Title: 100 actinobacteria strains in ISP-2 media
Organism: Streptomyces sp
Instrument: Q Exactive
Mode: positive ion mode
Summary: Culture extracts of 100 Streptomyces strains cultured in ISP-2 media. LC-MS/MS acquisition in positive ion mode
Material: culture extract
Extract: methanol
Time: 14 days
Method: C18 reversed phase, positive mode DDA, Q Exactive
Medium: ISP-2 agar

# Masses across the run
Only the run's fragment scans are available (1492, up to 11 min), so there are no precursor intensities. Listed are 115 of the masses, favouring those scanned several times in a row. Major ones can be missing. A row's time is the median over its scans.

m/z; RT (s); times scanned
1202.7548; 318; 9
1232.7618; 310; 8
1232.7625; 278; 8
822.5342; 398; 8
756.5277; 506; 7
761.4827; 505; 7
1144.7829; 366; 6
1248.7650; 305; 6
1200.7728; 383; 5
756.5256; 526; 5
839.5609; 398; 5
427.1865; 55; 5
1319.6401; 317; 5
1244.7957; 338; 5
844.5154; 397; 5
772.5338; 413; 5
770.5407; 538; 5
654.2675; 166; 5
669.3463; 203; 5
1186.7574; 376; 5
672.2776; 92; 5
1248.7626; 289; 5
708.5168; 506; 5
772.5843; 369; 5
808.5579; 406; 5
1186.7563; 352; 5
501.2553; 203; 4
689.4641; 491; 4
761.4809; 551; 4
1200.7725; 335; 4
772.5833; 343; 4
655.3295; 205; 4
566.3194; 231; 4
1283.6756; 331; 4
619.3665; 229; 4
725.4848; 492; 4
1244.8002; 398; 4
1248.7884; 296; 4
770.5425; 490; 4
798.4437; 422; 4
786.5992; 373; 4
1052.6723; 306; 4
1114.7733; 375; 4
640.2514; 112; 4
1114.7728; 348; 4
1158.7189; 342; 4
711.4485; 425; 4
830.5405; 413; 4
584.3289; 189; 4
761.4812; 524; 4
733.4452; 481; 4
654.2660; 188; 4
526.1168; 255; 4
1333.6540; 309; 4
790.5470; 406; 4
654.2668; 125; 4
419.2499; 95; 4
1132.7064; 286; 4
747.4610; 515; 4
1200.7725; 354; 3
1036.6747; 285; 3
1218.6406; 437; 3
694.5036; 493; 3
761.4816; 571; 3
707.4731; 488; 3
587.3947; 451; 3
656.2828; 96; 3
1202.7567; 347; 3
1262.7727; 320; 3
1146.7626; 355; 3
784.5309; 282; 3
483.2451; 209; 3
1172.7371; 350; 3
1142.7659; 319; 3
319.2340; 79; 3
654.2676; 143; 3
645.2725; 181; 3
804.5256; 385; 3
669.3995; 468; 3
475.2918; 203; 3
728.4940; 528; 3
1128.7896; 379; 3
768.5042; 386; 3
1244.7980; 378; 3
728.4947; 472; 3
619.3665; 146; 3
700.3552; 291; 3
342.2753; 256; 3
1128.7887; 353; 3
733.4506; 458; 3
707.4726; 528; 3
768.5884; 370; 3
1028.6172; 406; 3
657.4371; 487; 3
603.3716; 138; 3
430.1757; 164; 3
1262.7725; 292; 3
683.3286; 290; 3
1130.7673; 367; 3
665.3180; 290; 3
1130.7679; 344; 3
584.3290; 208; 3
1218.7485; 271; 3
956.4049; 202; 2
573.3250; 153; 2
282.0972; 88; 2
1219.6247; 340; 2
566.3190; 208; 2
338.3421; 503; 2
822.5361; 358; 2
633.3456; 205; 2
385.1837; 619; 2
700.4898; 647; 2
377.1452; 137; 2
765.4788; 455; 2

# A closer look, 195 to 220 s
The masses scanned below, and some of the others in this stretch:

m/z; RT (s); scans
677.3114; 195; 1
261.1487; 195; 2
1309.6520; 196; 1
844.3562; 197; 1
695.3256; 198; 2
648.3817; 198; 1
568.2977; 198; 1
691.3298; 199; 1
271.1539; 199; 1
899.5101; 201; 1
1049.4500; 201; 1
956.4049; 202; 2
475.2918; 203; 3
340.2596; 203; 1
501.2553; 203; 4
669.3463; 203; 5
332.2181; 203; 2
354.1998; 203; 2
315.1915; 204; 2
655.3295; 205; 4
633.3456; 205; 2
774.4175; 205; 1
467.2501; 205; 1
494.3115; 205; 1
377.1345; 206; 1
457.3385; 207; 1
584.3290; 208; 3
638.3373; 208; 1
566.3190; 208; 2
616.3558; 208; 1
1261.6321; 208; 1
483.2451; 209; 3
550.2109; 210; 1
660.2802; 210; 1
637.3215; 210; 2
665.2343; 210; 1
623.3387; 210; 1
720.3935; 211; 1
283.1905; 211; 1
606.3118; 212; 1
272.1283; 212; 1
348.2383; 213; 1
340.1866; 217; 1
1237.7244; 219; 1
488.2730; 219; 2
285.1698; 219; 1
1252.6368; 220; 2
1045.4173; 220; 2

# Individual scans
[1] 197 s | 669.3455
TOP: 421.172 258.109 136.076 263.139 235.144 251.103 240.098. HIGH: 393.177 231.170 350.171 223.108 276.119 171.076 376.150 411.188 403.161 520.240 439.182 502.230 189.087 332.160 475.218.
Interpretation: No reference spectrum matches. No formula scored well. Fragments with one fitting formula: 171.076 C7H11N2O3+, 136.076 C8H10NO+. Possible markers: 136.076 (tyrosine immonium).

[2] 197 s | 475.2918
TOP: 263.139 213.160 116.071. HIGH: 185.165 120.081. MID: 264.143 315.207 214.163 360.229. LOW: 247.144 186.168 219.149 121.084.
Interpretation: Ion C25H39N4O5+, likely [M+H]+ of C25H38N4O5; structure open. Class: Polypeptides.
Chance of each structure for C25H38N4O5 [M+H]+:
- CC(C)CC(N)C(=O)NC(C(=O)NC(Cc1ccccc1)C(=O)N1CCCC1C(=O)O)C(C)C (in silico) (6%)
- CCC(C)C(N)C(=O)NC(C(=O)NC(Cc1ccccc1)C(=O)N1CCCC1C(=O)O)C(C)C (in silico) (4%)
- something else (90%)
Annotated peaks:
- m/z 116.071 C5H10NO2+
- m/z 120.081 C8H10N+
- m/z 185.165 C10H21N2O+
- m/z 213.160 C11H21N2O2+
- m/z 263.139 C14H19N2O3+
- m/z 315.207 C19H27N2O2+
- m/z 360.229 C20H30N3O3+

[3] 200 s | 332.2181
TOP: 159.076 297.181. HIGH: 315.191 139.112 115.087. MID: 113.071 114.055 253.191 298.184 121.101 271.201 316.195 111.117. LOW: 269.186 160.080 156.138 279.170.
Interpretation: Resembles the [M+H]+ spectrum of 3-hydroxydecenoyl citrulline (CCCCCCCC(O)CC(=O)NC(CCCNC(N)=O)C(=O)O, m/z 346.2336); the precursor differs by -CH2. Likely C15H29N3O5, observed as [M+H]+. Probably one CH2 fewer (demethylated form or lower homolog); the site is not known. Treat the relationship as a lead only.
Annotated peaks:
- m/z 111.117 C8H15+
- m/z 113.071 C5H9N2O+
- m/z 114.055 C5H8NO2+
- m/z 115.087 C5H11N2O+
- m/z 121.101 C9H13+
- m/z 139.112 C9H15O+
- m/z 156.138 C9H18NO+
- m/z 159.076 C6H11N2O3+
- m/z 253.191 C14H25N2O2+ (loss of CH5NO3)
- m/z 269.186 C14H25N2O3+ (loss of CH5NO2)
- m/z 271.201 C14H27N2O3+ (loss of CH3NO2)
- m/z 279.170 C15H23N2O3+ (loss of 2 H2O + NH3)
- m/z 297.181 C15H25N2O4+ (loss of H2O + NH3)
- m/z 315.191 C15H27N2O5+ (loss of NH3)

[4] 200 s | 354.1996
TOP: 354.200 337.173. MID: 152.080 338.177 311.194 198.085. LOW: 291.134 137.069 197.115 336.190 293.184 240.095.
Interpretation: Comes out with scan 3, and the two masses fit one molecule, C15H29N3O5, as [M+H]+ there and [M+Na]+ here. So this ion is probably C15H29N3NaO5+.
Annotated peaks:
- m/z 137.069 C5H10N2NaO+
- m/z 152.080 C5H11N3NaO+
- m/z 197.115 C9H18NaO3+
- m/z 198.085 C6H13N3NaO3+
- m/z 240.095 C8H15N3NaO4+
- m/z 293.184 C14H26N2NaO3+ (loss of CH3NO2)
- m/z 311.194 C14H28N2NaO4+ (loss of HNCO)
- m/z 336.190 C15H27N3NaO4+ (loss of H2O)
- m/z 337.173 C15H26N2NaO5+ (loss of NH3)
- m/z 354.200 C15H29N3NaO5+ precursor

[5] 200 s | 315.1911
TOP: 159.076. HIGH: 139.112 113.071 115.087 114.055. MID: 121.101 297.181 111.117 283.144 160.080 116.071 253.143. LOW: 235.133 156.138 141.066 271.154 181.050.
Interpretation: Comes out with scan 3, and the two masses fit one molecule, C15H29N3O5, as [M+H]+ there and [M+H-NH3]+ here. So this ion is probably C15H27N2O5+.
Annotated peaks:
- m/z 111.117 C8H15+
- m/z 113.071 C5H9N2O+
- m/z 114.055 C5H8NO2+
- m/z 115.087 C5H11N2O+
- m/z 116.071 C5H10NO2+
- m/z 121.101 C9H13+
- m/z 139.112 C9H15O+
- m/z 159.076 C6H11N2O3+
- m/z 253.143 C14H21O4+ (loss of CH6N2O)
- m/z 297.181 C15H25N2O4+ (loss of H2O)

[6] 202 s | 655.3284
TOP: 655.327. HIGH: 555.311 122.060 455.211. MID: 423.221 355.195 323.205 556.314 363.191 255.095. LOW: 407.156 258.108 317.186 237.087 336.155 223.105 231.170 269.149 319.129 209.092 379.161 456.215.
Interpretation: Ion C27H48N6NaO11+, likely [M+Na]+ of C27H48N6O11; structure open. Class: Fatty Acyls.
Annotated peaks:
- m/z 122.060 C7H8NO+
- m/z 209.092 C10H13N2O3+
- m/z 223.105 C9H16N2NaO3+
- m/z 231.170 C11H23N2O3+
- m/z 255.095 C9H16N2NaO5+
- m/z 258.108 C10H16N3O5+
- m/z 317.186 C18H25N2O3+
- m/z 323.205 C14H28N4NaO3+
- m/z 336.155 C16H22N3O5+
- m/z 355.195 C14H28N4NaO5+
- m/z 363.191 C19H27N2O5+
- m/z 407.156 C17H27O11+
- m/z 555.311 C23H44N6NaO8+
- m/z 655.327 C27H48N6NaO11+ precursor

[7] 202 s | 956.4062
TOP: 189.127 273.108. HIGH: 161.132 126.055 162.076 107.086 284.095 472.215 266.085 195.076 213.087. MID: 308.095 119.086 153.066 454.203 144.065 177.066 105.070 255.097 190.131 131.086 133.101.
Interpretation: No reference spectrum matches. No formula scored well. Fragments with one fitting formula: 162.076 C6H12NO4+, 161.132 C12H17+, 153.066 C7H9N2O2+, 144.065 C6H10NO3+, 133.101 C10H13+, 131.086 C10H11+, 126.055 C6H8NO2+, 119.086 C9H11+, 107.086 C8H11+, 105.070 C8H9+.

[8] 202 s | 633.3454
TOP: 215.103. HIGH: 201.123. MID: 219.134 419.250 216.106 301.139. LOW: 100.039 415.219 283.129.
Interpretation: Elutes with scan 6, and the two masses fit one molecule, C27H48N6O11, as [M+Na]+ there and [M+H]+ here. The ion is then C27H49N6O11+.
Chance of each structure for C27H48N6O11 [M+H]+:
- O=C(O)CCC(=O)NCCCCCN(O)C(=O)CCC(=O)NCCCCCN(O)C(=O)CCC(=O)NCCCCC[N+](=O)[O-] (in silico) (14%)
- CC(=O)N(O)CCCNC(=O)CCC(=O)N(O)CCCCCNC(=O)CCC(=O)N(O)CCCCCNC(=O)CCC(=O)O (in silico) (3%)
- something else (83%)
Annotated peaks:
- m/z 201.123 C9H17N2O3+
- m/z 215.103 C9H15N2O4+
- m/z 219.134 C9H19N2O4+
- m/z 301.139 C13H21N2O6+
- m/z 419.250 C18H35N4O7+

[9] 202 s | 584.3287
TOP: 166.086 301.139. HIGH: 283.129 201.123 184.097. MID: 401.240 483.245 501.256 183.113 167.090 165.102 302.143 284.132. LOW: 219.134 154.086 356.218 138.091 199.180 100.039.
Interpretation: Ion formula C27H46N5O9+; adduct and structure open.
Annotated peaks:
- m/z 165.102 C9H13N2O+
- m/z 166.086 C9H12NO2+
- m/z 183.113 C9H15N2O2+
- m/z 184.097 C9H14NO3+
- m/z 201.123 C9H17N2O3+
- m/z 283.129 C13H19N2O5+
- m/z 301.139 C13H21N2O6+
- m/z 401.240 C18H33N4O6+
- m/z 483.245 C22H35N4O8+
- m/z 501.256 C22H37N4O9+ (loss of C5H9N)

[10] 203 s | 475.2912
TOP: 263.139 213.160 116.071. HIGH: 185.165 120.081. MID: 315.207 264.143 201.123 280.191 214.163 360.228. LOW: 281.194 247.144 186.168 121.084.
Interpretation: Ion C25H39N4O5+, likely [M+H]+ of C25H38N4O5; structure open. Class: Polypeptides.
Chance of each structure for C25H38N4O5 [M+H]+:
- CC(C)CC(N)C(=O)NC(C(=O)NC(Cc1ccccc1)C(=O)N1CCCC1C(=O)O)C(C)C (in silico) (6%)
- CCC(C)C(N)C(=O)NC(C(=O)NC(Cc1ccccc1)C(=O)N1CCCC1C(=O)O)C(C)C (in silico) (4%)
- something else (90%)
Annotated peaks:
- m/z 116.071 C5H10NO2+
- m/z 120.081 C8H10N+
- m/z 185.165 C10H21N2O+
- m/z 201.123 C9H17N2O3+
- m/z 213.160 C11H21N2O2+
- m/z 263.139 C14H19N2O3+
- m/z 280.191 C16H26NO3+
- m/z 315.207 C19H27N2O2+
- m/z 360.228 C20H30N3O3+

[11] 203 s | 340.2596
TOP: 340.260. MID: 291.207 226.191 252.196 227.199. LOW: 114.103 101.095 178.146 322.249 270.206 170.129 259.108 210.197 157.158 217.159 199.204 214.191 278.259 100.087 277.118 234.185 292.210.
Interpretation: Ion C18H34N3O3+, likely [M+H]+ of C18H33N3O3; structure open.
Annotated peaks:
- m/z 100.087 C4H10N3+
- m/z 114.103 C5H12N3+
- m/z 170.129 C8H16N3O+
- m/z 178.146 C11H18N2+•
- m/z 210.197 C12H24N3+
- m/z 214.191 C11H24N3O+
- m/z 217.159 C15H21O+
- m/z 226.191 C12H24N3O+
- m/z 234.185 C15H24NO+
- m/z 252.196 C15H26NO2+ (loss of C3H8N2O)
- m/z 270.206 C15H28NO3+ (loss of C3H6N2)
- m/z 278.259 C17H32N3+ (loss of CH2O3)
- m/z 291.207 C17H27N2O2+
- m/z 322.249 C18H32N3O2+ (loss of H2O)
- m/z 340.260 C18H34N3O3+ precursor

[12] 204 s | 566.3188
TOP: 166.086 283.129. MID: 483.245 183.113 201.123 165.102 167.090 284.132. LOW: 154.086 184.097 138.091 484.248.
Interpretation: Best ion formula, uncertain: C27H44N5O8+. This ion alone may not settle the call.
Annotated peaks:
- m/z 165.102 C9H13N2O+
- m/z 166.086 C9H12NO2+
- m/z 183.113 C9H15N2O2+
- m/z 201.123 C9H17N2O3+
- m/z 283.129 C13H19N2O5+
- m/z 483.245 C22H35N4O8+ (loss of C5H9N)

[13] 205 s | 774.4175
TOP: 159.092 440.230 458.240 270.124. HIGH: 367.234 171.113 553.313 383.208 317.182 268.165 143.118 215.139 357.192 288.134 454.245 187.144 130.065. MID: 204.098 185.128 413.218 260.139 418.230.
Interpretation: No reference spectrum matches. No formula scored well. Fragments with one fitting formula: 171.113 C8H15N2O2+, 159.092 C10H11N2+, 143.118 C7H15N2O+, 130.065 C9H8N+. Possible markers: 159.092 (tryptophan immonium), 130.065 (indole methylene).

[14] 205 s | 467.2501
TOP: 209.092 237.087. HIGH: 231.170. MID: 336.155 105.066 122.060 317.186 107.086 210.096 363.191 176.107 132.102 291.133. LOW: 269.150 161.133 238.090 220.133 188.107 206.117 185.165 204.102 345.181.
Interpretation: Ion C22H35N4O7+, likely [M+H]+ of C22H34N4O7; structure open.
Annotated peaks:
- m/z 105.066 C3H9N2O2+
- m/z 107.086 C8H11+
- m/z 122.060 C7H8NO+
- m/z 132.102 C6H14NO2+
- m/z 176.107 C11H14NO+
- m/z 209.092 C10H13N2O3+
- m/z 231.170 C11H23N2O3+
- m/z 237.087 C11H13N2O4+
- m/z 291.133 C15H19N2O4+
- m/z 317.186 C18H25N2O3+
- m/z 336.155 C16H22N3O5+
- m/z 363.191 C19H27N2O5+

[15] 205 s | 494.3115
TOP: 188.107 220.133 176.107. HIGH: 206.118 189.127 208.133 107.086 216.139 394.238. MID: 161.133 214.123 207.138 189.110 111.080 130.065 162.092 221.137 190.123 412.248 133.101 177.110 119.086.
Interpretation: Ion C27H44NO7+, likely [M+H]+ of C27H43NO7; structure open.
Annotated peaks:
- m/z 107.086 C8H11+
- m/z 111.080 C7H11O+
- m/z 119.086 C9H11+
- m/z 130.065 C9H8N+
- m/z 133.101 C10H13+
- m/z 161.133 C12H17+
- m/z 162.092 C10H12NO+
- m/z 176.107 C11H14NO+
- m/z 188.107 C12H14NO+
- m/z 189.127 C13H17O+
- m/z 190.123 C12H16NO+
- m/z 206.118 C12H16NO2+
- m/z 207.138 C13H19O2+
- m/z 208.133 C12H18NO2+
- m/z 214.123 C14H16NO+
- m/z 216.139 C14H18NO+
- m/z 220.133 C13H18NO2+
- m/z 394.238 C25H32NO3+
- m/z 412.248 C25H34NO4+

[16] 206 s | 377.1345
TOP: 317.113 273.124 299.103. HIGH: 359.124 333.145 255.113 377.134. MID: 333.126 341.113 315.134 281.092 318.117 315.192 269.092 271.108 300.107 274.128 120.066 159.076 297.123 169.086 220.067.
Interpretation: Formula only (level 4): C18H20N2O7, [M+H]+.
Annotated peaks:
- m/z 120.066 C4H10NO3+
- m/z 159.076 C6H11N2O3+
- m/z 169.086 C9H13O3+
- m/z 255.113 C15H15N2O2+
- m/z 269.092 C15H13N2O3+
- m/z 271.108 C15H15N2O3+
- m/z 273.124 C15H17N2O3+
- m/z 281.092 C16H13N2O3+
- m/z 297.123 C17H17N2O3+ (loss of CH4O4)
- m/z 299.103 C16H15N2O4+ (loss of C2H6O3)
- m/z 315.134 C17H19N2O4+ (loss of CH2O3)
- m/z 317.113 C16H17N2O5+ (loss of C2H4O2)
- m/z 333.145 C17H21N2O5+ (loss of CO2)
- m/z 341.113 C18H17N2O5+ (loss of 2 H2O)
- m/z 359.124 C18H19N2O6+ (loss of H2O)
- m/z 377.134 C18H21N2O7+ precursor

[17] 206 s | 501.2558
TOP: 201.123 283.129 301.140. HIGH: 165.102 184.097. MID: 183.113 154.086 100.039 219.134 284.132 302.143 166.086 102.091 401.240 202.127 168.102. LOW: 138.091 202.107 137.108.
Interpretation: Ion C22H37N4O9+, likely [M+H]+ of C22H36N4O9; structure open.
Chance of each structure for C22H36N4O9 [M+H]+:
- O=C1CCC(=O)OC(=O)CCC(=O)N(O)CCCCCNC(=O)CCC(=O)N(O)CCCCCN1 (in silico) (16%)
- something else (84%)
Annotated peaks:
- m/z 100.039 C4H6NO2+
- m/z 102.091 C5H12NO+
- m/z 154.086 C8H12NO2+
- m/z 165.102 C9H13N2O+
- m/z 166.086 C9H12NO2+
- m/z 168.102 C9H14NO2+
- m/z 183.113 C9H15N2O2+
- m/z 184.097 C9H14NO3+
- m/z 201.123 C9H17N2O3+
- m/z 219.134 C9H19N2O4+
- m/z 283.129 C13H19N2O5+
- m/z 301.140 C13H21N2O6+
- m/z 401.240 C18H33N4O6+

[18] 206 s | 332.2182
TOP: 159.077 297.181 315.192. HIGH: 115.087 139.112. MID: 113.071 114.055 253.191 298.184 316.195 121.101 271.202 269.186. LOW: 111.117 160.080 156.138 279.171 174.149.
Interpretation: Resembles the [M+H]+ spectrum of 3-hydroxydecenoyl citrulline (CCCCCCCC(O)CC(=O)NC(CCCNC(N)=O)C(=O)O, m/z 346.2336); the precursor differs by -CH2. Formula C15H29N3O5, [M+H]+. Likely change: one CH2 fewer (demethylated form or lower homolog). The link is tentative.
Annotated peaks:
- m/z 111.117 C8H15+
- m/z 113.071 C5H9N2O+
- m/z 114.055 C5H8NO2+
- m/z 115.087 C5H11N2O+
- m/z 121.101 C9H13+
- m/z 139.112 C9H15O+
- m/z 156.138 C9H18NO+
- m/z 159.077 C6H11N2O3+
- m/z 174.149 C9H20NO2+
- m/z 253.191 C14H25N2O2+ (loss of CH5NO3)
- m/z 269.186 C14H25N2O3+ (loss of CH5NO2)
- m/z 271.202 C14H27N2O3+ (loss of CH3NO2)
- m/z 279.171 C15H23N2O3+ (loss of 2 H2O + NH3)
- m/z 297.181 C15H25N2O4+ (loss of H2O + NH3)
- m/z 315.192 C15H27N2O5+ (loss of NH3)

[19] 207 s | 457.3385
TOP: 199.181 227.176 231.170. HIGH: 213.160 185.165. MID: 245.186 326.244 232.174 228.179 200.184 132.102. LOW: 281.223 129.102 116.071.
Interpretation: Ion C23H45N4O5+, likely [M+H]+ of C23H44N4O5; structure open.
Annotated peaks:
- m/z 132.102 C6H14NO2+
- m/z 185.165 C10H21N2O+
- m/z 199.181 C11H23N2O+
- m/z 213.160 C11H21N2O2+
- m/z 227.176 C12H23N2O2+
- m/z 231.170 C11H23N2O3+
- m/z 245.186 C12H25N2O3+
- m/z 326.244 C17H32N3O3+

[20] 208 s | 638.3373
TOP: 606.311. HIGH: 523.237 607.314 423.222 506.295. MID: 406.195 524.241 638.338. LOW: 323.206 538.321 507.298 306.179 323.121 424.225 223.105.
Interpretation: Ion C28H49N5NaO10+, likely [M+Na]+ of C28H49N5O10; structure open. This ion alone may not settle the call.
Annotated peaks:
- m/z 406.195 C18H29N3NaO6+
- m/z 506.295 C23H41N5NaO6+
- m/z 523.237 C22H36N4NaO9+
- m/z 606.311 C27H45N5NaO9+ (loss of CH4O)
- m/z 638.338 C28H49N5NaO10+ precursor

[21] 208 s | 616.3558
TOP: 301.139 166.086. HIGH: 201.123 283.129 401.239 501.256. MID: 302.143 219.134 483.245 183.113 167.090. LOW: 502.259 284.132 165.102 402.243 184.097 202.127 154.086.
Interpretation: Appears at about the same time as scan 20, and the two masses fit one molecule, C28H49N5O10, as [M+Na]+ there and [M+H]+ here. That would make the ion C28H50N5O10+.
Annotated peaks:
- m/z 166.086 C9H12NO2+
- m/z 183.113 C9H15N2O2+
- m/z 201.123 C9H17N2O3+
- m/z 219.134 C9H19N2O4+
- m/z 283.129 C13H19N2O5+
- m/z 301.139 C13H21N2O6+
- m/z 483.245 C22H35N4O8+
- m/z 501.256 C22H37N4O9+

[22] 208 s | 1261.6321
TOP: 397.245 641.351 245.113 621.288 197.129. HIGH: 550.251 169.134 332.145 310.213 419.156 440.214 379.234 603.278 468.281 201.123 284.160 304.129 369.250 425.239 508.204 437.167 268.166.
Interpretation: Ion C60H90N10NaO18+, likely [2M+Na]+ of C30H45N5O9; structure open. This ion alone may not settle the call.
Annotated peaks:
- m/z 169.134 C9H17N2O+
- m/z 197.129 C10H17N2O2+
- m/z 201.123 C9H17N2O3+
- m/z 310.213 C16H28N3O3+

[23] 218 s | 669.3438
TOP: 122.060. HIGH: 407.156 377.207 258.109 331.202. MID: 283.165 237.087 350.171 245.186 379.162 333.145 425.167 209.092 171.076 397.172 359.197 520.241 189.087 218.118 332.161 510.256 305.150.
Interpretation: Best ion formula, uncertain: C28H50N6NaO11+. This ion alone may not settle the call.
Annotated peaks:
- m/z 122.060 C7H8NO+
- m/z 171.076 C7H11N2O3+
- m/z 189.087 C7H13N2O4+
- m/z 209.092 C10H13N2O3+
- m/z 218.118 C13H16NO2+
- m/z 237.087 C11H13N2O4+
- m/z 245.186 C12H25N2O3+
- m/z 258.109 C10H16N3O5+
- m/z 283.165 C14H23N2O4+
- m/z 331.202 C19H27N2O3+
- m/z 332.161 C17H22N3O4+
- m/z 333.145 C17H21N2O5+
- m/z 350.171 C17H24N3O5+
- m/z 377.207 C20H29N2O5+
- m/z 379.162 C17H23N4O6+
- m/z 407.156 C18H26NNaO8+•
- m/z 425.167 C18H25N4O8+
- m/z 510.256 C23H36N5O8+

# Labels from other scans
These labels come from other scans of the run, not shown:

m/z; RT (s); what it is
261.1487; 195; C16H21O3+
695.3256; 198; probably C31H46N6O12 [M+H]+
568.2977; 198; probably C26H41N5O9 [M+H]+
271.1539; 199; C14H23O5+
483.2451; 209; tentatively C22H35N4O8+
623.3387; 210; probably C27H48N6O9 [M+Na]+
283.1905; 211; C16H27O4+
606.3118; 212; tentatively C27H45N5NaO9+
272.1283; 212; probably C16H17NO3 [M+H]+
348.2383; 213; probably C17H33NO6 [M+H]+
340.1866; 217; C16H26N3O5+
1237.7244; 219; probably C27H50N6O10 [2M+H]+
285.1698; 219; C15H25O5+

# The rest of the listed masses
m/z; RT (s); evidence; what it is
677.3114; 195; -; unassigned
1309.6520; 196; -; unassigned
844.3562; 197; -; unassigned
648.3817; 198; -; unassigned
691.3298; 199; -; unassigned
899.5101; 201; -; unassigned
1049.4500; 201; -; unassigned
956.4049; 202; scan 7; unassigned
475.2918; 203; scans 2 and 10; probably C25H38N4O5 [M+H]+
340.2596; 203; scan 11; probably C18H33N3O3 [M+H]+
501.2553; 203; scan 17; probably C22H36N4O9 [M+H]+
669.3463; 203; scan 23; tentatively C28H50N6NaO11+
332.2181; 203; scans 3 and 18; probably C15H29N3O5 [M+H]+
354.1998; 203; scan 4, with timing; probably [M+Na]+ of the molecule that gives 332.2181 (C15H29N3O5)
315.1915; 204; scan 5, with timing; probably [M+H-NH3]+ of the molecule that gives 332.2181 (C15H29N3O5)
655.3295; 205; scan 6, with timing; probably [M+Na]+ of the molecule that gives 633.3456 (C27H48N6O11)
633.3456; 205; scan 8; probably C27H48N6O11 [M+H]+
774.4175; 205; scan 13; unassigned
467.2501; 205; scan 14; probably C22H34N4O7 [M+H]+
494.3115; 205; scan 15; probably C27H43NO7 [M+H]+
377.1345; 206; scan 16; probably C18H20N2O7 [M+H]+
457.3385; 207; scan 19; probably C23H44N4O5 [M+H]+
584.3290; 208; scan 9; C27H46N5O9+
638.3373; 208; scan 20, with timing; probably [M+Na]+ of the molecule that gives 616.3558 (C28H49N5O10)
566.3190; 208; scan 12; tentatively C27H44N5O8+
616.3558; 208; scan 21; probably C28H49N5O10 [M+H]+
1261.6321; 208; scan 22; probably C30H45N5O9 [2M+Na]+
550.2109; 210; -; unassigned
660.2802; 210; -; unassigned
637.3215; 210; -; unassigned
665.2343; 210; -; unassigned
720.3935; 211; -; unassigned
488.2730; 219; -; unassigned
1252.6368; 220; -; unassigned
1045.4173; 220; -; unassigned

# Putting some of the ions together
- At 203 s, 3 masses probably come from one molecule, C15H29N3O5: 332.2181 [M+H]+, 354.1998 [M+Na]+ and 315.1915 [M+H-NH3]+.
- At 205 s, 2 masses probably come from one molecule, C27H48N6O11: 633.3456 [M+H]+ and 655.3295 [M+Na]+.
- At 208 s, 2 masses probably come from one molecule, C28H49N5O10: 616.3558 [M+H]+ and 638.3373 [M+Na]+.